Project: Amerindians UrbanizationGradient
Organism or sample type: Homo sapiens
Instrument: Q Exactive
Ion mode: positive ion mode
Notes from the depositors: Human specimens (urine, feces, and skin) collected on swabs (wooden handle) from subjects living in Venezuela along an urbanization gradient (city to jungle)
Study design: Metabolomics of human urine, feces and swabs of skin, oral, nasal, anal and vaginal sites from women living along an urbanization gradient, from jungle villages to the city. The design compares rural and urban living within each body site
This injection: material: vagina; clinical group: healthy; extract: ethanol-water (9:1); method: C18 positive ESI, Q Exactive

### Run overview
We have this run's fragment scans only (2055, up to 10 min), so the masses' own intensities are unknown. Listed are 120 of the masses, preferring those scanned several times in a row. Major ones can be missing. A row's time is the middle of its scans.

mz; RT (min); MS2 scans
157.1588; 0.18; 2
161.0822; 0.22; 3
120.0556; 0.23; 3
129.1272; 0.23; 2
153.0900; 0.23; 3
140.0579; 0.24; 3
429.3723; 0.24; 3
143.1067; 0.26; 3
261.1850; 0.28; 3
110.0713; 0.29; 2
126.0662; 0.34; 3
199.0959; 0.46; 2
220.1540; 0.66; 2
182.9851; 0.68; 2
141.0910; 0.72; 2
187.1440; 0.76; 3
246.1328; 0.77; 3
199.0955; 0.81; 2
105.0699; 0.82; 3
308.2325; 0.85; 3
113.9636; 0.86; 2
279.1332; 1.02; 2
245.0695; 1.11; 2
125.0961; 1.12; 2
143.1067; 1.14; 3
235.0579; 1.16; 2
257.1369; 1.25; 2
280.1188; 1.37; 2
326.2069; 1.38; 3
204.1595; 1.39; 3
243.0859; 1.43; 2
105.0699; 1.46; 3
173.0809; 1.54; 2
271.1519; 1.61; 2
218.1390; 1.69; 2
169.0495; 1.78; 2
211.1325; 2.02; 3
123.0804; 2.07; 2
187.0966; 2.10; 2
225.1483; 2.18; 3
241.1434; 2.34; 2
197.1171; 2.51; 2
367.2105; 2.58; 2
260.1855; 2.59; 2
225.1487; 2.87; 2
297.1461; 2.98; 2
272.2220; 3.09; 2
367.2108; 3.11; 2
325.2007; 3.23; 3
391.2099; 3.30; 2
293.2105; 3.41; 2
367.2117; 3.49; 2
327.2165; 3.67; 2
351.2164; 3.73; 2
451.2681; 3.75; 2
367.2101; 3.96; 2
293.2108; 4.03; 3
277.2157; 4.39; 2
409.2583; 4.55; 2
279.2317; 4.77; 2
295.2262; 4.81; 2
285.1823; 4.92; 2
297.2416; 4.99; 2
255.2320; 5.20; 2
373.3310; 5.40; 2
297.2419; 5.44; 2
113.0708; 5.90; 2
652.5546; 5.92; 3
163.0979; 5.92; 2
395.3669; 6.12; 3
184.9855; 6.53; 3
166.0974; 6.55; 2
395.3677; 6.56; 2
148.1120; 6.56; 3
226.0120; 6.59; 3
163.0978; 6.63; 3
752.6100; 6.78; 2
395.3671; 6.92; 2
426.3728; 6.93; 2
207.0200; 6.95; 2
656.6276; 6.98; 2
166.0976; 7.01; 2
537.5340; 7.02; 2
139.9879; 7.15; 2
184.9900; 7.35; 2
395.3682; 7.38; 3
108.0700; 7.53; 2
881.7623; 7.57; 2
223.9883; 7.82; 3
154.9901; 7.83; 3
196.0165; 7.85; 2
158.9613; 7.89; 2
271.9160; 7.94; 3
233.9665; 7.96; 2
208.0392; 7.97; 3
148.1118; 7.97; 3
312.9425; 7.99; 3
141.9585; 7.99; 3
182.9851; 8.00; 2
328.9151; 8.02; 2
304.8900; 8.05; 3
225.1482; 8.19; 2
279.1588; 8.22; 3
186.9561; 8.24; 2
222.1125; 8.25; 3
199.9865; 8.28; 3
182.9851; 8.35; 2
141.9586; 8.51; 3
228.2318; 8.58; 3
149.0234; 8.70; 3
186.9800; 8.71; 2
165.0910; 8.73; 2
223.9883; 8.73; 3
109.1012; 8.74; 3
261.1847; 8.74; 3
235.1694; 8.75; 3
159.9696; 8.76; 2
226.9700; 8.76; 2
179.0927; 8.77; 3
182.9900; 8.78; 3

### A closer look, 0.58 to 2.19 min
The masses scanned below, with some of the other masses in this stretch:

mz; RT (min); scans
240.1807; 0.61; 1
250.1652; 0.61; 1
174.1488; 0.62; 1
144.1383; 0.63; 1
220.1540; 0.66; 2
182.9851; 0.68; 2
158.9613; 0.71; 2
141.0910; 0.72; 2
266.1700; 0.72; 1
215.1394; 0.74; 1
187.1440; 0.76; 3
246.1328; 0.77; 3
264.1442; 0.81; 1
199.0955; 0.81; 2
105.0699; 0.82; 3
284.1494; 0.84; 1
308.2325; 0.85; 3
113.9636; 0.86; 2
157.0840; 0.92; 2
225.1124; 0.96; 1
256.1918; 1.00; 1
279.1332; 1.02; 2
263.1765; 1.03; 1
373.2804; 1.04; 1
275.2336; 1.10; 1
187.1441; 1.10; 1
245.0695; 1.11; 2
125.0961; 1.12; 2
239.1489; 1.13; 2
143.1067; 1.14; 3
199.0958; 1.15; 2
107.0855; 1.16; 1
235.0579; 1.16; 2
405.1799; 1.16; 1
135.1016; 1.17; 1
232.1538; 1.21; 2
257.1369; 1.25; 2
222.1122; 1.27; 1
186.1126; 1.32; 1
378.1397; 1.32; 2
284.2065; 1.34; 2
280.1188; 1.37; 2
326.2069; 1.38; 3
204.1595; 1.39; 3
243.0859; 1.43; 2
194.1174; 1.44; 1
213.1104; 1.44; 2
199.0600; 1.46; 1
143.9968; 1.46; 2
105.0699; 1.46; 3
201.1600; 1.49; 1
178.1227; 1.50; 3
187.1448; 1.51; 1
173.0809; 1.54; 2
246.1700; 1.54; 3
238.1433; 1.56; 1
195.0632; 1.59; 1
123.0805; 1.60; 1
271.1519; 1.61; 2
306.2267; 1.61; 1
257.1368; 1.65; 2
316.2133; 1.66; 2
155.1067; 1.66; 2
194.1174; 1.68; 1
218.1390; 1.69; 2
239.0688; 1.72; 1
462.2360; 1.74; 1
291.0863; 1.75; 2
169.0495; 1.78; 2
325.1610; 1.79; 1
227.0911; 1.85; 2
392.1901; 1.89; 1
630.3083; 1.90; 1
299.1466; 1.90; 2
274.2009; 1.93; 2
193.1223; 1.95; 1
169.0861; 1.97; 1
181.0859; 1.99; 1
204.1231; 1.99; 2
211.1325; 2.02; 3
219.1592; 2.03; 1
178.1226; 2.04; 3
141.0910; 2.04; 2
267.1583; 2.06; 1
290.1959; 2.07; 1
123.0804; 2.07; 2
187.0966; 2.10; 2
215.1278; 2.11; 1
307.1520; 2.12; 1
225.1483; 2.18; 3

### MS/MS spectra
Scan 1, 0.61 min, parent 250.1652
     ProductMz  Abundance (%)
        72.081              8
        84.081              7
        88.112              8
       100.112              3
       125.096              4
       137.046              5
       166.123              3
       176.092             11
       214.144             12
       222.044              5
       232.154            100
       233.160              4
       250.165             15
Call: Likely formula C11H23NO5 ([M+H]+, ion C11H24NO5+). Confidence 0.96. Class: Organooxygen compounds.
Annotated peaks: 72.081 C4H10N+ (loss of C7H14O5); 84.081 C5H10N+ (loss of C6H14O5); 88.112 C5H14N+ (loss of C6H10O5); 176.092 C7H14NO4+ (loss of C4H10O); 214.144 C11H20NO3+ (loss of 2 H2O); 232.154 C11H22NO4+ (loss of H2O); 250.165 precursor
Candidates for C11H23NO5 [M+H]+, with the chance of each: 0.09 3,4,5,6-tetrahydroxy-2-(pentylamino)hexanal, CCCCCNC(C=O)C(O)C(O)C(O)CO; 0.04 CC(C)CCNCC1OC(O)(CO)C(O)C1O; 0.03 CC(C)CCNC(C=O)C(O)C(O)C(O)CO (in silico); 0.84 not listed

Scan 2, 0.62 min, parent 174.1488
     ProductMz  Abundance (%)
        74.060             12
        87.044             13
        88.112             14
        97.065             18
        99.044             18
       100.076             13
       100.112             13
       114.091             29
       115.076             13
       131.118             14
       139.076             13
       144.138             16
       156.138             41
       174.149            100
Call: The ion is C9H20NO2+. Confidence 1.00.
Annotated peaks: 74.060 C3H8NO+ (loss of C6H12O); 87.044 C4H7O2+ (loss of C5H13N); 88.112 C5H14N+ (loss of C4H6O2); 97.065 C6H9O+; 100.076 C5H10NO+ (loss of C4H10O); 100.112 C6H14N+ (loss of C3H6O2); 114.091 C6H12NO+ (loss of C3H8O); 115.076 C6H11O2+ (loss of C3H9N); 144.138 C8H18NO+ (loss of CH2O); 156.138 C9H18NO+ (loss of H2O); 174.149 precursor

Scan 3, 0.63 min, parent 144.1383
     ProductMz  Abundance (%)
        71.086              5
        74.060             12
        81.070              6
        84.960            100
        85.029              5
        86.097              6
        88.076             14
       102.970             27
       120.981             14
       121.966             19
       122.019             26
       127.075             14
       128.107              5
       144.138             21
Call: Likely formula C8H17NO ([M+H]+, ion C8H18NO+). Much of the strong signal is not assigned to this ion.

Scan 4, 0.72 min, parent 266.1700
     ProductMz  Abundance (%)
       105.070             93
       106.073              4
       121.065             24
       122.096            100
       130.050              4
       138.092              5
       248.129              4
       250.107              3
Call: Ranked ion formulas (unconfirmed): C10H24N3O5+ 0.09. Small ions: 122.096 C8H12N+, 105.070 C8H9+.

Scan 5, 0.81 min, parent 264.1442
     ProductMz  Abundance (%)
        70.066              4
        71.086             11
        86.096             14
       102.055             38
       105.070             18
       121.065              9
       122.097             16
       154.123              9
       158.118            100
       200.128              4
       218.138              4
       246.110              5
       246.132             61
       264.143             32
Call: Ion formula probably C11H22NO6+. Confidence 0.78.
Annotated peaks: 70.066 C4H8N+ (loss of C7H14O6); 71.086 C5H11+ (loss of C6H11NO6); 86.096 C5H12N+ (loss of C6H10O6); 102.055 C4H8NO2+ (loss of C7H14O4); 105.070 C8H9+; 121.065 C8H9O+; 122.097 C8H12N+; 154.123 C9H16NO+ (loss of C2H6O5); 158.118 C8H16NO2+ (loss of C3H6O4); 200.128 C10H18NO3+ (loss of CH2O2 + H2O); 218.138 C10H20NO4+ (loss of CH2O2); 246.132 C11H20NO5+ (loss of H2O); 264.143 precursor

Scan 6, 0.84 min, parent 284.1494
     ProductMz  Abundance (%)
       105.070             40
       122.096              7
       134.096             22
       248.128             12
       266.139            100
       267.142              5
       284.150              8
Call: Likely formula C14H21NO5 ([M+H]+, ion C14H22NO5+). Confidence 0.99.
Annotated peaks: 105.070 C8H9+ (loss of C6H13NO5); 122.096 C8H12N+ (loss of C6H10O5); 134.096 C9H12N+ (loss of C5H10O5); 248.128 C14H18NO3+ (loss of 2 H2O); 266.139 C14H20NO4+ (loss of H2O); 284.150 precursor
Candidates for C14H21NO5 [M+H]+, with the chance of each: 0.14 3,4,5,6-tetrahydroxy-2-(2-phenylethylamino)hexanal, O=CC(NCCc1ccccc1)C(O)C(O)C(O)CO; 0.05 OCC1OC(O)(CNCCc2ccccc2)C(O)C1O (in silico); 0.05 OC1COC(O)(CNCCc2ccccc2)C(O)C1O (in silico); 0.03 OCC1(O)OC(CNCCc2ccccc2)C(O)C1O; 0.73 not listed

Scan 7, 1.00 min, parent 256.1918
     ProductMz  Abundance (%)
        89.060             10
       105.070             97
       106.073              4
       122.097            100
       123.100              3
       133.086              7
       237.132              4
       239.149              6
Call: Ranked ion formulas (unconfirmed): C14H26NO3+ 0.24. Small ions: 122.097 C8H12N+, 89.060 C4H9O2+.

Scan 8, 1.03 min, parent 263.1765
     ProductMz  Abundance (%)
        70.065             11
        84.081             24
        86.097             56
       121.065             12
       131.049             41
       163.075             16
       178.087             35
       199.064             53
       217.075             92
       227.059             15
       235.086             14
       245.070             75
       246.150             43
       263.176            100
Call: Mass differences fit NH3 to 246.150. Small ions: 86.097 C5H12N+, 84.081 C5H10N+, 70.065 C4H8N+.

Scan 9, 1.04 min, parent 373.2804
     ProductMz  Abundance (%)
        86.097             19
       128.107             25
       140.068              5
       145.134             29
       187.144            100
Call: The ion is C18H37N4O4+. Confidence 1.00. Class: Carboxylic acids and derivatives.
Annotated peaks: 86.097 C5H12N+; 128.107 C7H14NO+; 145.134 C7H17N2O+; 187.144 C9H19N2O2+ (loss of C9H18N2O2)

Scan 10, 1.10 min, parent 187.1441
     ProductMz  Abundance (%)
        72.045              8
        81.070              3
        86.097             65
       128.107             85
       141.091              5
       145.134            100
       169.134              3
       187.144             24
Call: [M+H]+ of N-(5-acetamidopentyl)acetamide (C9H18N2O2); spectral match. CC(=O)NCCCCCNC(C)=O. Compound class: Organic acids and derivatives > Carboxylic acids and derivatives.
Annotated peaks: 72.045 C3H6NO+ (loss of C6H13NO); 86.097 C5H12N+ (loss of C4H7NO2); 128.107 C7H14NO+ (loss of C2H5NO); 145.134 C7H17N2O+ (loss of C2H2O); 169.134 C9H17N2O+ (loss of H2O); 187.144 precursor

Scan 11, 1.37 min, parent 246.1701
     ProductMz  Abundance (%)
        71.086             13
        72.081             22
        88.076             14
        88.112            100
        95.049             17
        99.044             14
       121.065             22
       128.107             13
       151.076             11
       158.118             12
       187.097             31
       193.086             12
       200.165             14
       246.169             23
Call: Ion formula probably C12H24NO4+. Confidence 0.78.
Annotated peaks: 71.086 C5H11+ (loss of C7H13NO4); 72.081 C4H10N+ (loss of C8H14O4); 88.076 C4H10NO+ (loss of C8H14O3); 88.112 C5H14N+ (loss of C7H10O4); 95.049 C6H7O+; 99.044 C5H7O2+ (loss of C7H17NO2); 121.065 C8H9O+; 128.107 C7H14NO+ (loss of C5H10O3); 151.076 C9H11O2+; 158.118 C8H16NO2+ (loss of C4H8O2); 187.097 C9H15O4+ (loss of C3H9N); 200.165 C11H22NO2+ (loss of CH2O2); 246.169 precursor

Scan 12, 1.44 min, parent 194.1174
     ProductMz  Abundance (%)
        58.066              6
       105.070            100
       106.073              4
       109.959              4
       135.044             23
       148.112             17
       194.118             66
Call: The ion is C11H16NO2+. Confidence 1.00.
Annotated peaks: 58.066 C3H8N+ (loss of C8H8O2); 105.070 C8H9+ (loss of C3H7NO2); 135.044 C8H7O2+ (loss of C3H9N); 148.112 C10H14N+ (loss of CH2O2); 194.118 precursor

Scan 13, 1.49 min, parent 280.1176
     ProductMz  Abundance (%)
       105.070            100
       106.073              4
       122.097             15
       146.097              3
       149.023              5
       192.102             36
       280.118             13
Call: Likely formula C14H17NO5 ([M+H]+, ion C14H18NO5+). Confidence 0.92. Class: Carboxylic acids and derivatives.
Annotated peaks: 105.070 C8H9+ (loss of C6H9NO5); 122.097 C8H12N+ (loss of C6H6O5); 149.023 C8H5O3+ (loss of C6H13NO2); 192.102 C11H14NO2+ (loss of C3H4O3); 280.118 precursor

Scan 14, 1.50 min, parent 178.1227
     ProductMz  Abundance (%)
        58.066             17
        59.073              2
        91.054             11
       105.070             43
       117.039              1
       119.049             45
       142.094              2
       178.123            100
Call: The ion is C11H16NO+. Confidence 1.00.
Annotated peaks: 58.066 C3H8N+ (loss of C8H8O); 91.054 C7H7+ (loss of C4H9NO); 105.070 C8H9+ (loss of C3H7NO); 119.049 C8H7O+ (loss of C3H9N); 178.123 precursor
Candidates for C11H16NO [M]+, with the chance of each: 0.16 (2-formylphenyl)methyl-trimethylazanium, C[N+](C)(C)Cc1ccccc1C=O; 0.09 trimethyl(phenacyl)azanium, C[N+](C)(C)CC(=O)c1ccccc1; 0.06 (3-formylphenyl)methyl-trimethylazanium, C[N+](C)(C)Cc1cccc(C=O)c1; 0.69 not listed

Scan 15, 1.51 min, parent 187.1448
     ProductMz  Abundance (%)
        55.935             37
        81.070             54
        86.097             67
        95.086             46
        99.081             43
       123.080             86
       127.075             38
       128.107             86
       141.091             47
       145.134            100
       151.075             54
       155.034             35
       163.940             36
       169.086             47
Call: [M+H]+ of C9H18N2O2, probably N-(5-acetamidopentyl)acetamide, CC(=O)NCCCCCNC(C)=O. Confidence 0.72. Class: Carboxylic acids and derivatives.
Annotated peaks: 81.070 C6H9+ (loss of C3H10N2O2); 86.097 C5H12N+ (loss of C4H7NO2); 95.086 C7H11+ (loss of C2H8N2O2); 99.081 C6H11O+ (loss of C3H8N2O); 127.075 C7H11O2+ (loss of C2H8N2); 128.107 C7H14NO+ (loss of C2H5NO); 141.091 C8H13O2+ (loss of CH6N2); 145.134 C7H17N2O+ (loss of C2H2O)
Candidates for C9H18N2O2 [M+H]+, with the chance of each: 0.72 N-(5-acetamidopentyl)acetamide, CC(=O)NCCCCCNC(C)=O; 0.28 not listed

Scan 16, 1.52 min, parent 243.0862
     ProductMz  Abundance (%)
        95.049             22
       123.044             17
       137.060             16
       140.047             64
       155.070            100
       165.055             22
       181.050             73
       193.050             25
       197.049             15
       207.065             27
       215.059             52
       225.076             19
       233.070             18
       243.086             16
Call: Likely formula C11H14O6 ([M+H]+, ion C11H15O6+). Confidence 0.98. Class: Organooxygen compounds.
Annotated peaks: 95.049 C6H7O+ (loss of C5H8O5); 123.044 C7H7O2+ (loss of C4H8O4); 137.060 C8H9O2+ (loss of C3H6O4); 140.047 C7H8O3+•; 155.070 C8H11O3+ (loss of C3H4O3); 165.055 C9H9O3+ (loss of C2H6O3); 181.050 C9H9O4+ (loss of C2H6O2); 193.050 C10H9O4+; 207.065 C11H11O4+ (loss of 2 H2O); 225.076 C11H13O5+ (loss of H2O); 243.086 precursor
Candidates for C11H14O6 [M+H]+, with the chance of each: 0.48 2,3-dihydroxy-1-(4-hydroxy-3,5-dimethoxyphenyl)propan-1-one, COc1cc(C(=O)C(O)CO)cc(OC)c1O; 0.04 methyl 2-hydroxy-2-(4-hydroxy-3,5-dimethoxyphenyl)acetate, COC(=O)C(O)c1cc(OC)c(O)c(OC)c1; 0.48 not listed

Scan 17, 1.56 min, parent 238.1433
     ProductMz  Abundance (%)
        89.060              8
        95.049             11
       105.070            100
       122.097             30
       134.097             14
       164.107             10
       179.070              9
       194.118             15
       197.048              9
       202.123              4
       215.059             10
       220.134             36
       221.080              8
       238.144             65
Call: Likely formula C13H19NO3 ([M+H]+, ion C13H20NO3+). Confidence 0.93.
Annotated peaks: 95.049 C6H7O+ (loss of C7H13NO2); 105.070 C8H9+ (loss of C5H11NO3); 122.097 C8H12N+ (loss of C5H8O3); 134.097 C9H12N+ (loss of C4H8O3); 164.107 C10H14NO+ (loss of C3H6O2); 179.070 C10H11O3+ (loss of C3H9N); 194.118 C11H16NO2+ (loss of C2H4O); 202.123 C13H16NO+ (loss of 2 H2O); 220.134 C13H18NO2+ (loss of H2O); 238.144 precursor

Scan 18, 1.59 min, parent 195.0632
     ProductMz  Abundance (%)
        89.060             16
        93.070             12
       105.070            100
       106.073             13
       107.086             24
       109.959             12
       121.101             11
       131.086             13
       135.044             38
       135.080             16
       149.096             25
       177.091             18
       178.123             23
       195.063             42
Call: The ion is C8H12NaO4+. Another ion of the same compound would help confirm this. Confidence 0.97.
Annotated peaks: 89.060 C4H9O2+ (loss of C4H3NaO2); 93.070 C7H9+ (loss of CH3NaO4); 135.044 C8H7O2+; 195.063 precursor

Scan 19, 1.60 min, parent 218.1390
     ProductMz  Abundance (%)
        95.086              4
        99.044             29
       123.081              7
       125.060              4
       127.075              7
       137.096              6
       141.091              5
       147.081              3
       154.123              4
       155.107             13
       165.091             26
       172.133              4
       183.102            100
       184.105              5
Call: Likely formula C10H16O4 ([M+NH4]+, ion C10H20NO4+). Confidence 0.99.
Annotated peaks: 99.044 C5H7O2+ (loss of C5H13NO2); 127.075 C7H11O2+ (loss of C3H9NO2); 137.096 C9H13O+; 141.091 C8H13O2+ (loss of C2H7NO2); 155.107 C9H15O2+ (loss of CH5NO2); 165.091 C10H13O2+ (loss of 2 H2O + NH3); 172.133 C9H18NO2+ (loss of CH2O2); 183.102 C10H15O3+ (loss of H2O + NH3)
Candidates for C10H16O4 [M+NH4]+, with the chance of each: 0.18 6,9-dioxo-decanoic acid, CC(=O)CCC(=O)CCCCC(=O)O; 0.82 not listed

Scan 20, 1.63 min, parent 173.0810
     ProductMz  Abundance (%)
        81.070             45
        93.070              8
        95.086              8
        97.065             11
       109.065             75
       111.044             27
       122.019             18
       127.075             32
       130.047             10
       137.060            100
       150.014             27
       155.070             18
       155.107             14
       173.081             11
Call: The ion is C8H13O4+. Confidence 1.00.
Annotated peaks: 81.070 C6H9+ (loss of C2H4O4); 93.070 C7H9+ (loss of CH4O4); 95.086 C7H11+ (loss of CH2O4); 97.065 C6H9O+ (loss of C2H4O3); 109.065 C7H9O+ (loss of CH2O2 + H2O); 111.044 C6H7O2+ (loss of C2H6O2); 127.075 C7H11O2+ (loss of CH2O2); 137.060 C8H9O2+ (loss of 2 H2O); 155.070 C8H11O3+ (loss of H2O); 173.081 precursor

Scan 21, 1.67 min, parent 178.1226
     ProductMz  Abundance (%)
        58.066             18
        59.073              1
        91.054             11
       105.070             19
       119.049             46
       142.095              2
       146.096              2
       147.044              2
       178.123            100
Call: The ion is C11H16NO+. Confidence 1.00.
Annotated peaks: 58.066 C3H8N+ (loss of C8H8O); 91.054 C7H7+ (loss of C4H9NO); 105.070 C8H9+ (loss of C3H7NO); 119.049 C8H7O+ (loss of C3H9N); 146.096 C10H12N+ (loss of CH4O); 178.123 precursor
Candidates for C11H16NO [M]+, with the chance of each: 0.30 (3-formylphenyl)methyl-trimethylazanium, C[N+](C)(C)Cc1cccc(C=O)c1; 0.27 (2-formylphenyl)methyl-trimethylazanium, C[N+](C)(C)Cc1ccccc1C=O; 0.16 trimethyl(phenacyl)azanium, C[N+](C)(C)CC(=O)c1ccccc1; 0.04 (4-formylphenyl)methyl-trimethylazanium, C[N+](C)(C)Cc1ccc(C=O)cc1; 0.23 not listed

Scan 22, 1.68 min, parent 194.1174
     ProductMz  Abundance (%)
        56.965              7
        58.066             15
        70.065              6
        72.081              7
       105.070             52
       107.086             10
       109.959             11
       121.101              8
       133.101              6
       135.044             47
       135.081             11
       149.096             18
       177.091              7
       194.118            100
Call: The ion is C11H16NO2+. Confidence 0.99.
Annotated peaks: 105.070 C8H9+ (loss of C3H7NO2); 107.086 C8H11+ (loss of C3H5NO2); 135.044 C8H7O2+ (loss of C3H9N); 135.081 C9H11O+ (loss of C2H5NO); 149.096 C10H13O+ (loss of CH3NO); 177.091 C11H13O2+ (loss of NH3); 194.118 precursor

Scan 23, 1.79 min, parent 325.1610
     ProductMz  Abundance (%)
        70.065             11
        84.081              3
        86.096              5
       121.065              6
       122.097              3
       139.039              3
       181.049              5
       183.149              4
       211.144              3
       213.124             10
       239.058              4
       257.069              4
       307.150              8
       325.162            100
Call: Formula only (level 4): C12H24N2O8, [M+H]+.
Annotated peaks: 70.065 C4H8N+; 84.081 C5H10N+; 86.096 C5H12N+; 121.065 C8H9O+; 122.097 C8H12N+; 139.039 C7H7O3+; 181.049 C9H9O4+; 183.149 C10H19N2O+ (loss of C2H6O7); 211.144 C11H19N2O2+; 213.124 C10H17N2O3+; 307.150 C12H23N2O7+ (loss of H2O); 325.162 precursor

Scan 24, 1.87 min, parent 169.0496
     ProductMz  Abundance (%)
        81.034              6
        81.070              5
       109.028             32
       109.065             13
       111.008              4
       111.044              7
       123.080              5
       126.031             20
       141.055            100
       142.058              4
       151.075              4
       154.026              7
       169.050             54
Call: The ion is C8H9O4+. Confidence 1.00.
Annotated peaks: 81.034 C5H5O+ (loss of C3H4O3); 81.070 C6H9+ (loss of C2O4); 109.028 C6H5O2+ (loss of C2H4O2); 111.044 C6H7O2+ (loss of C2H2O2); 126.031 C6H6O3+•; 141.055 C7H9O3+ (loss of CO); 169.050 precursor

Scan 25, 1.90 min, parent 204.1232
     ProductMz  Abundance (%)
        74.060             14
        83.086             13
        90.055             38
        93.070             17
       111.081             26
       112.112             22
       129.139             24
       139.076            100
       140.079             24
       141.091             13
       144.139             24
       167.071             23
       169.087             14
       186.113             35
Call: The ion is C9H18NO4+. Confidence 1.00.
Annotated peaks: 83.086 C6H11+ (loss of C3H7NO4); 93.070 C7H9+; 111.081 C7H11O+ (loss of C2H7NO3); 139.076 C8H11O2+; 141.091 C8H13O2+ (loss of CH5NO2); 169.087 C9H13O3+ (loss of H2O + NH3); 186.113 C9H16NO3+ (loss of H2O)

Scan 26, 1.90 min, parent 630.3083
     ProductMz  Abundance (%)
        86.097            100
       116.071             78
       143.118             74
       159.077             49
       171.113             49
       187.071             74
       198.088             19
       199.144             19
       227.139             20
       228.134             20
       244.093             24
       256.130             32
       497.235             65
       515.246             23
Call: Likely formula C26H43N7O11 ([M+H]+, ion C26H44N7O11+). Confidence 0.99. Class: Polypeptides.
Annotated peaks: 86.097 C5H12N+; 116.071 C5H10NO2+; 143.118 C7H15N2O+; 159.077 C6H11N2O3+; 171.113 C8H15N2O2+; 187.071 C7H11N2O4+; 198.088 C8H12N3O3+; 199.144 C10H19N2O2+; 227.139 C11H19N2O3+; 228.134 C10H18N3O3+; 497.235 C21H33N6O8+ (loss of C5H11NO3); 515.246 C21H35N6O9+ (loss of C5H9NO2)

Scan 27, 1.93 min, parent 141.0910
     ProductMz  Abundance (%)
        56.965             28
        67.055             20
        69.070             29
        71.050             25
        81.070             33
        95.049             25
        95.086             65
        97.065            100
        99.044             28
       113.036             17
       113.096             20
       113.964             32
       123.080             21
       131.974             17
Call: The ion is C8H13O2+. Confidence 1.00.
Annotated peaks: 67.055 C5H7+ (loss of C3H6O2); 69.070 C5H9+ (loss of C3H4O2); 71.050 C4H7O+ (loss of C4H6O); 81.070 C6H9+ (loss of C2H4O2); 95.049 C6H7O+ (loss of C2H6O); 95.086 C7H11+ (loss of CH2O2); 97.065 C6H9O+ (loss of C2H4O); 99.044 C5H7O2+ (loss of C3H6); 113.096 C7H13O+ (loss of CO)

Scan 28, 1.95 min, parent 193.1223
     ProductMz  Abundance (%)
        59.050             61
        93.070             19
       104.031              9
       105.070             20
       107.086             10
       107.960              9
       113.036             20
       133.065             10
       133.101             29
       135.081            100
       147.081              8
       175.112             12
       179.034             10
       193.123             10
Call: The ion is C12H17O2+. Confidence 1.00.
Annotated peaks: 59.050 C3H7O+ (loss of C9H10O); 93.070 C7H9+ (loss of C5H8O2); 105.070 C8H9+ (loss of C4H8O2); 107.086 C8H11+ (loss of C4H6O2); 133.065 C9H9O+ (loss of C3H8O); 135.081 C9H11O+ (loss of C3H6O); 147.081 C10H11O+ (loss of C2H6O); 175.112 C12H15O+ (loss of H2O); 193.123 precursor

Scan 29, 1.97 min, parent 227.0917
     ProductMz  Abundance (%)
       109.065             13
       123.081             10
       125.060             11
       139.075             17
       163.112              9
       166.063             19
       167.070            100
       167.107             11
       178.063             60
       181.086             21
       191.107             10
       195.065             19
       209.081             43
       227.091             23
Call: Likely formula C11H14O5 ([M+H]+, ion C11H15O5+). Confidence 0.83.
Annotated peaks: 109.065 C7H9O+ (loss of C4H6O4); 125.060 C7H9O2+ (loss of C4H6O3); 139.075 C8H11O2+ (loss of C3H4O3); 166.063 C9H10O3+•; 167.070 C9H11O3+ (loss of C2H4O2); 178.063 C10H10O3+•; 181.086 C10H13O3+ (loss of CH2O2); 195.065 C10H11O4+ (loss of CH4O); 209.081 C11H13O4+ (loss of H2O); 227.091 precursor

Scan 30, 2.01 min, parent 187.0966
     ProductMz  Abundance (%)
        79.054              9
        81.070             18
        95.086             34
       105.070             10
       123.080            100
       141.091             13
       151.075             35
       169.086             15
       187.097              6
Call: The ion is C9H15O4+. Confidence 1.00.
Annotated peaks: 79.054 C6H7+ (loss of C3H8O4); 81.070 C6H9+ (loss of C3H6O4); 95.086 C7H11+ (loss of C2H4O4); 105.070 C8H9+; 141.091 C8H13O2+ (loss of CH2O2); 151.075 C9H11O2+ (loss of 2 H2O); 169.086 C9H13O3+ (loss of H2O); 187.097 precursor

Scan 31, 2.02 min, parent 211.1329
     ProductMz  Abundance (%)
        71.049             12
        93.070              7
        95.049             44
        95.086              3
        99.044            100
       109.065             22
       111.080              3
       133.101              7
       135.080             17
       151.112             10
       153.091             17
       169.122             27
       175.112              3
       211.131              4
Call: The ion is C12H19O3+. Confidence 1.00.
Annotated peaks: 71.049 C4H7O+ (loss of C8H12O2); 93.070 C7H9+ (loss of C5H10O3); 95.049 C6H7O+ (loss of C6H12O2); 99.044 C5H7O2+ (loss of C7H12O); 109.065 C7H9O+ (loss of C5H10O2); 135.080 C9H11O+ (loss of C3H8O2); 151.112 C10H15O+ (loss of C2H4O2); 153.091 C9H13O2+ (loss of C3H6O); 169.122 C10H17O2+ (loss of C2H2O); 211.131 precursor

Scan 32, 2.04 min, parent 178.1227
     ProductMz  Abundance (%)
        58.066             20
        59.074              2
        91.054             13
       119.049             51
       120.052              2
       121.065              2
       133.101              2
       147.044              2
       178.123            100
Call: The ion is C11H16NO+. Confidence 1.00.
Annotated peaks: 58.066 C3H8N+ (loss of C8H8O); 91.054 C7H7+ (loss of C4H9NO); 119.049 C8H7O+ (loss of C3H9N); 178.123 precursor
Candidates for C11H16NO [M]+, with the chance of each: 0.16 (2-formylphenyl)methyl-trimethylazanium, C[N+](C)(C)Cc1ccccc1C=O; 0.09 trimethyl(phenacyl)azanium, C[N+](C)(C)CC(=O)c1ccccc1; 0.06 (3-formylphenyl)methyl-trimethylazanium, C[N+](C)(C)Cc1cccc(C=O)c1; 0.69 not listed

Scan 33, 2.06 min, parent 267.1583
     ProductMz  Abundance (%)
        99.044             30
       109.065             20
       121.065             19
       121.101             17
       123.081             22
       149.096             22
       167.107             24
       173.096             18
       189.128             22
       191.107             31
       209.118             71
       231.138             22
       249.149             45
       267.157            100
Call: The ion is C15H23O4+. Confidence 1.00.
Annotated peaks: 99.044 C5H7O2+ (loss of C10H16O2); 109.065 C7H9O+ (loss of C8H14O3); 121.065 C8H9O+ (loss of C7H14O3); 149.096 C10H13O+ (loss of C5H10O3); 167.107 C10H15O2+ (loss of C5H8O2); 173.096 C12H13O+; 189.128 C13H17O+ (loss of C2H6O3); 191.107 C12H15O2+ (loss of C3H8O2); 209.118 C12H17O3+ (loss of C3H6O); 231.138 C15H19O2+ (loss of 2 H2O); 249.149 C15H21O3+ (loss of H2O); 267.157 precursor

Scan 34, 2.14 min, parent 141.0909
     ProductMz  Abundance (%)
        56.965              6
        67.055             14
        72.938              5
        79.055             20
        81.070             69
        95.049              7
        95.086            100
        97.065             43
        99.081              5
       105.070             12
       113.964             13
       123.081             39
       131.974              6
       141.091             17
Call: The ion is C8H13O2+. Confidence 1.00.
Annotated peaks: 67.055 C5H7+ (loss of C3H6O2); 79.055 C6H7+ (loss of C2H6O2); 81.070 C6H9+ (loss of C2H4O2); 95.049 C6H7O+ (loss of C2H6O); 95.086 C7H11+ (loss of CH2O2); 97.065 C6H9O+ (loss of C2H4O); 99.081 C6H11O+ (loss of C2H2O); 105.070 C8H9+ (loss of 2 H2O); 141.091 precursor

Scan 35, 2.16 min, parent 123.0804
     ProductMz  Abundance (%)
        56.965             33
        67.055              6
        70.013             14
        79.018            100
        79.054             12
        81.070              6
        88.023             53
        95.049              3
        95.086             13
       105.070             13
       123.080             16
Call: Likely formula C8H10O ([M+H]+, ion C8H11O+). Confidence 0.98.
Annotated peaks: 67.055 C5H7+ (loss of C3H4O); 79.018 C5H3O+ (loss of C3H8); 79.054 C6H7+ (loss of C2H4O); 81.070 C6H9+ (loss of C2H2O); 95.086 C7H11+ (loss of CO); 105.070 C8H9+ (loss of H2O)

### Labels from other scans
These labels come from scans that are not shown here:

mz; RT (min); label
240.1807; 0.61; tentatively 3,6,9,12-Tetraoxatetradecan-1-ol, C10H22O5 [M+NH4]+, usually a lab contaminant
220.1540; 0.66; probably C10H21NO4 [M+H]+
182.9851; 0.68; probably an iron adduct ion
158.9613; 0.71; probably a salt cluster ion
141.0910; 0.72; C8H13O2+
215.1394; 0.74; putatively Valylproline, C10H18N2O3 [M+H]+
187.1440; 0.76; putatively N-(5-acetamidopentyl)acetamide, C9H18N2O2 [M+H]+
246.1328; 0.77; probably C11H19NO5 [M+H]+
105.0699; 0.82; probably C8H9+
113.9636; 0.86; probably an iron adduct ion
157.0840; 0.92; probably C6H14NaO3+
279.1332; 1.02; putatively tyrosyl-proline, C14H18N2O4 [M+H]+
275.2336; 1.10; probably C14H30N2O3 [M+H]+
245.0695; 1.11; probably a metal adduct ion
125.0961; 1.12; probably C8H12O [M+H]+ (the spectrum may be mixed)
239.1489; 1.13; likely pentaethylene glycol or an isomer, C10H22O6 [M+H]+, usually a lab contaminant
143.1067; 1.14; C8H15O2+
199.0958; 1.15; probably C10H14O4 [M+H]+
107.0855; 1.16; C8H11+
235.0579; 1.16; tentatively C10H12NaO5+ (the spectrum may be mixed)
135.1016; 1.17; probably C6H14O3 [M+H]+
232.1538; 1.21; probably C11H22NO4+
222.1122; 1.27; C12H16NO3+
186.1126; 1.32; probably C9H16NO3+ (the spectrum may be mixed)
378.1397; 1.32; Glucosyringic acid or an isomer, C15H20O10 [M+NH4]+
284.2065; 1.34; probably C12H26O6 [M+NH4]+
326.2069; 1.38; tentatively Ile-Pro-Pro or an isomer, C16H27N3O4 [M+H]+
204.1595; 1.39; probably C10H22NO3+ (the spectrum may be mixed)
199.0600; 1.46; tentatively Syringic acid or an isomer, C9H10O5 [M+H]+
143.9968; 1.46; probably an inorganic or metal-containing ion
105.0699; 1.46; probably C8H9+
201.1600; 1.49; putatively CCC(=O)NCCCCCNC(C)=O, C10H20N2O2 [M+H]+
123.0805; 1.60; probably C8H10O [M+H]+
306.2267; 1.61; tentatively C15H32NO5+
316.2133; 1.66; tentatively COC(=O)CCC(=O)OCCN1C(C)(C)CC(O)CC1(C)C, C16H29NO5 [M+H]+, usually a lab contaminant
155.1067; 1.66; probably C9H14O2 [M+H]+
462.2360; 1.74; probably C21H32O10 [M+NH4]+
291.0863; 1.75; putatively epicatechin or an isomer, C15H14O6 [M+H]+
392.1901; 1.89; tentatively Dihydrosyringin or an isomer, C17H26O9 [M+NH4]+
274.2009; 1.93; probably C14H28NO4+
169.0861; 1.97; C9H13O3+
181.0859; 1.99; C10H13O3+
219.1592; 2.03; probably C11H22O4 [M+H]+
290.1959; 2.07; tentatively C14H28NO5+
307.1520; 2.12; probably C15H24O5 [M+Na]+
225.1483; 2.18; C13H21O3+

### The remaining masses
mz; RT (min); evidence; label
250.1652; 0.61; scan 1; probably C11H23NO5 [M+H]+
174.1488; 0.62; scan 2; C9H20NO2+
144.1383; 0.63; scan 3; probably C8H17NO [M+H]+ (the spectrum may be mixed)
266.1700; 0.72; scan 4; not assigned
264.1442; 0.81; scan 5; tentatively C11H22NO6+
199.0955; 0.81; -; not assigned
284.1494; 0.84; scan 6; probably C14H21NO5 [M+H]+
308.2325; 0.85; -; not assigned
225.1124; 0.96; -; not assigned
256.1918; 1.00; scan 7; not assigned
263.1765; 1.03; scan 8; not assigned
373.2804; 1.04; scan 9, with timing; probably [2M+H]+ of the molecule that gives 187.1441 (putatively N-(5-acetamidopentyl)acetamide)
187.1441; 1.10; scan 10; putatively N-(5-acetamidopentyl)acetamide, C9H18N2O2 [M+H]+
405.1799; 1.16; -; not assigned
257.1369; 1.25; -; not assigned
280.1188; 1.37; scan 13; probably C14H17NO5 [M+H]+
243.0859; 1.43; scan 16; probably C11H14O6 [M+H]+
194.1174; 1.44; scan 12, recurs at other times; C11H16NO2+ (perhaps background, or a peak's tail)
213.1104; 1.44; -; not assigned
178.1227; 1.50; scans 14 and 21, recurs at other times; C11H16NO+ (perhaps background, or a peak's tail)
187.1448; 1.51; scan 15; likely N-(5-acetamidopentyl)acetamide, C9H18N2O2 [M+H]+
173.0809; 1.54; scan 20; C8H13O4+
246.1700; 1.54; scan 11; tentatively C12H24NO4+
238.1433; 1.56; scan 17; probably C13H19NO3 [M+H]+
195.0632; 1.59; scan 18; probably C8H12NaO4+
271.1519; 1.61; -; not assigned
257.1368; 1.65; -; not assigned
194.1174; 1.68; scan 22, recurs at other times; C11H16NO2+ (perhaps background, or a peak's tail)
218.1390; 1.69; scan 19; probably C10H16O4 [M+NH4]+
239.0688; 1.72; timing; probably [M+K]+ of the molecule that gives 218.1390 (C10H16O4)
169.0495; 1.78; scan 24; C8H9O4+
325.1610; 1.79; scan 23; probably C12H24N2O8 [M+H]+
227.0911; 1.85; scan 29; probably C11H14O5 [M+H]+
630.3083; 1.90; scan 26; probably C26H43N7O11 [M+H]+
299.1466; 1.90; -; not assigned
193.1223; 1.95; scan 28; C12H17O2+
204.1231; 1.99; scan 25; C9H18NO4+
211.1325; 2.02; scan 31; C12H19O3+
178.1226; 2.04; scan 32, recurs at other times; C11H16NO+ (perhaps background, or a peak's tail)
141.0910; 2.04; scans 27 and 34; C8H13O2+
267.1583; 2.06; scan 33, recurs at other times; C15H23O4+ (perhaps background, or a peak's tail)
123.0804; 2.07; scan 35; probably C8H10O [M+H]+
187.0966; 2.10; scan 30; C9H15O4+
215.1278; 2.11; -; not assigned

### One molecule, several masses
- At 1.10 min, 2 masses probably come from one molecule, putatively N-(5-acetamidopentyl)acetamide (C9H18N2O2): 187.1441 [M+H]+ and 373.2804 [2M+H]+.
- At 1.69 min, 2 masses probably come from one molecule, C10H16O4: 218.1390 [M+NH4]+ and 239.0688 [M+K]+.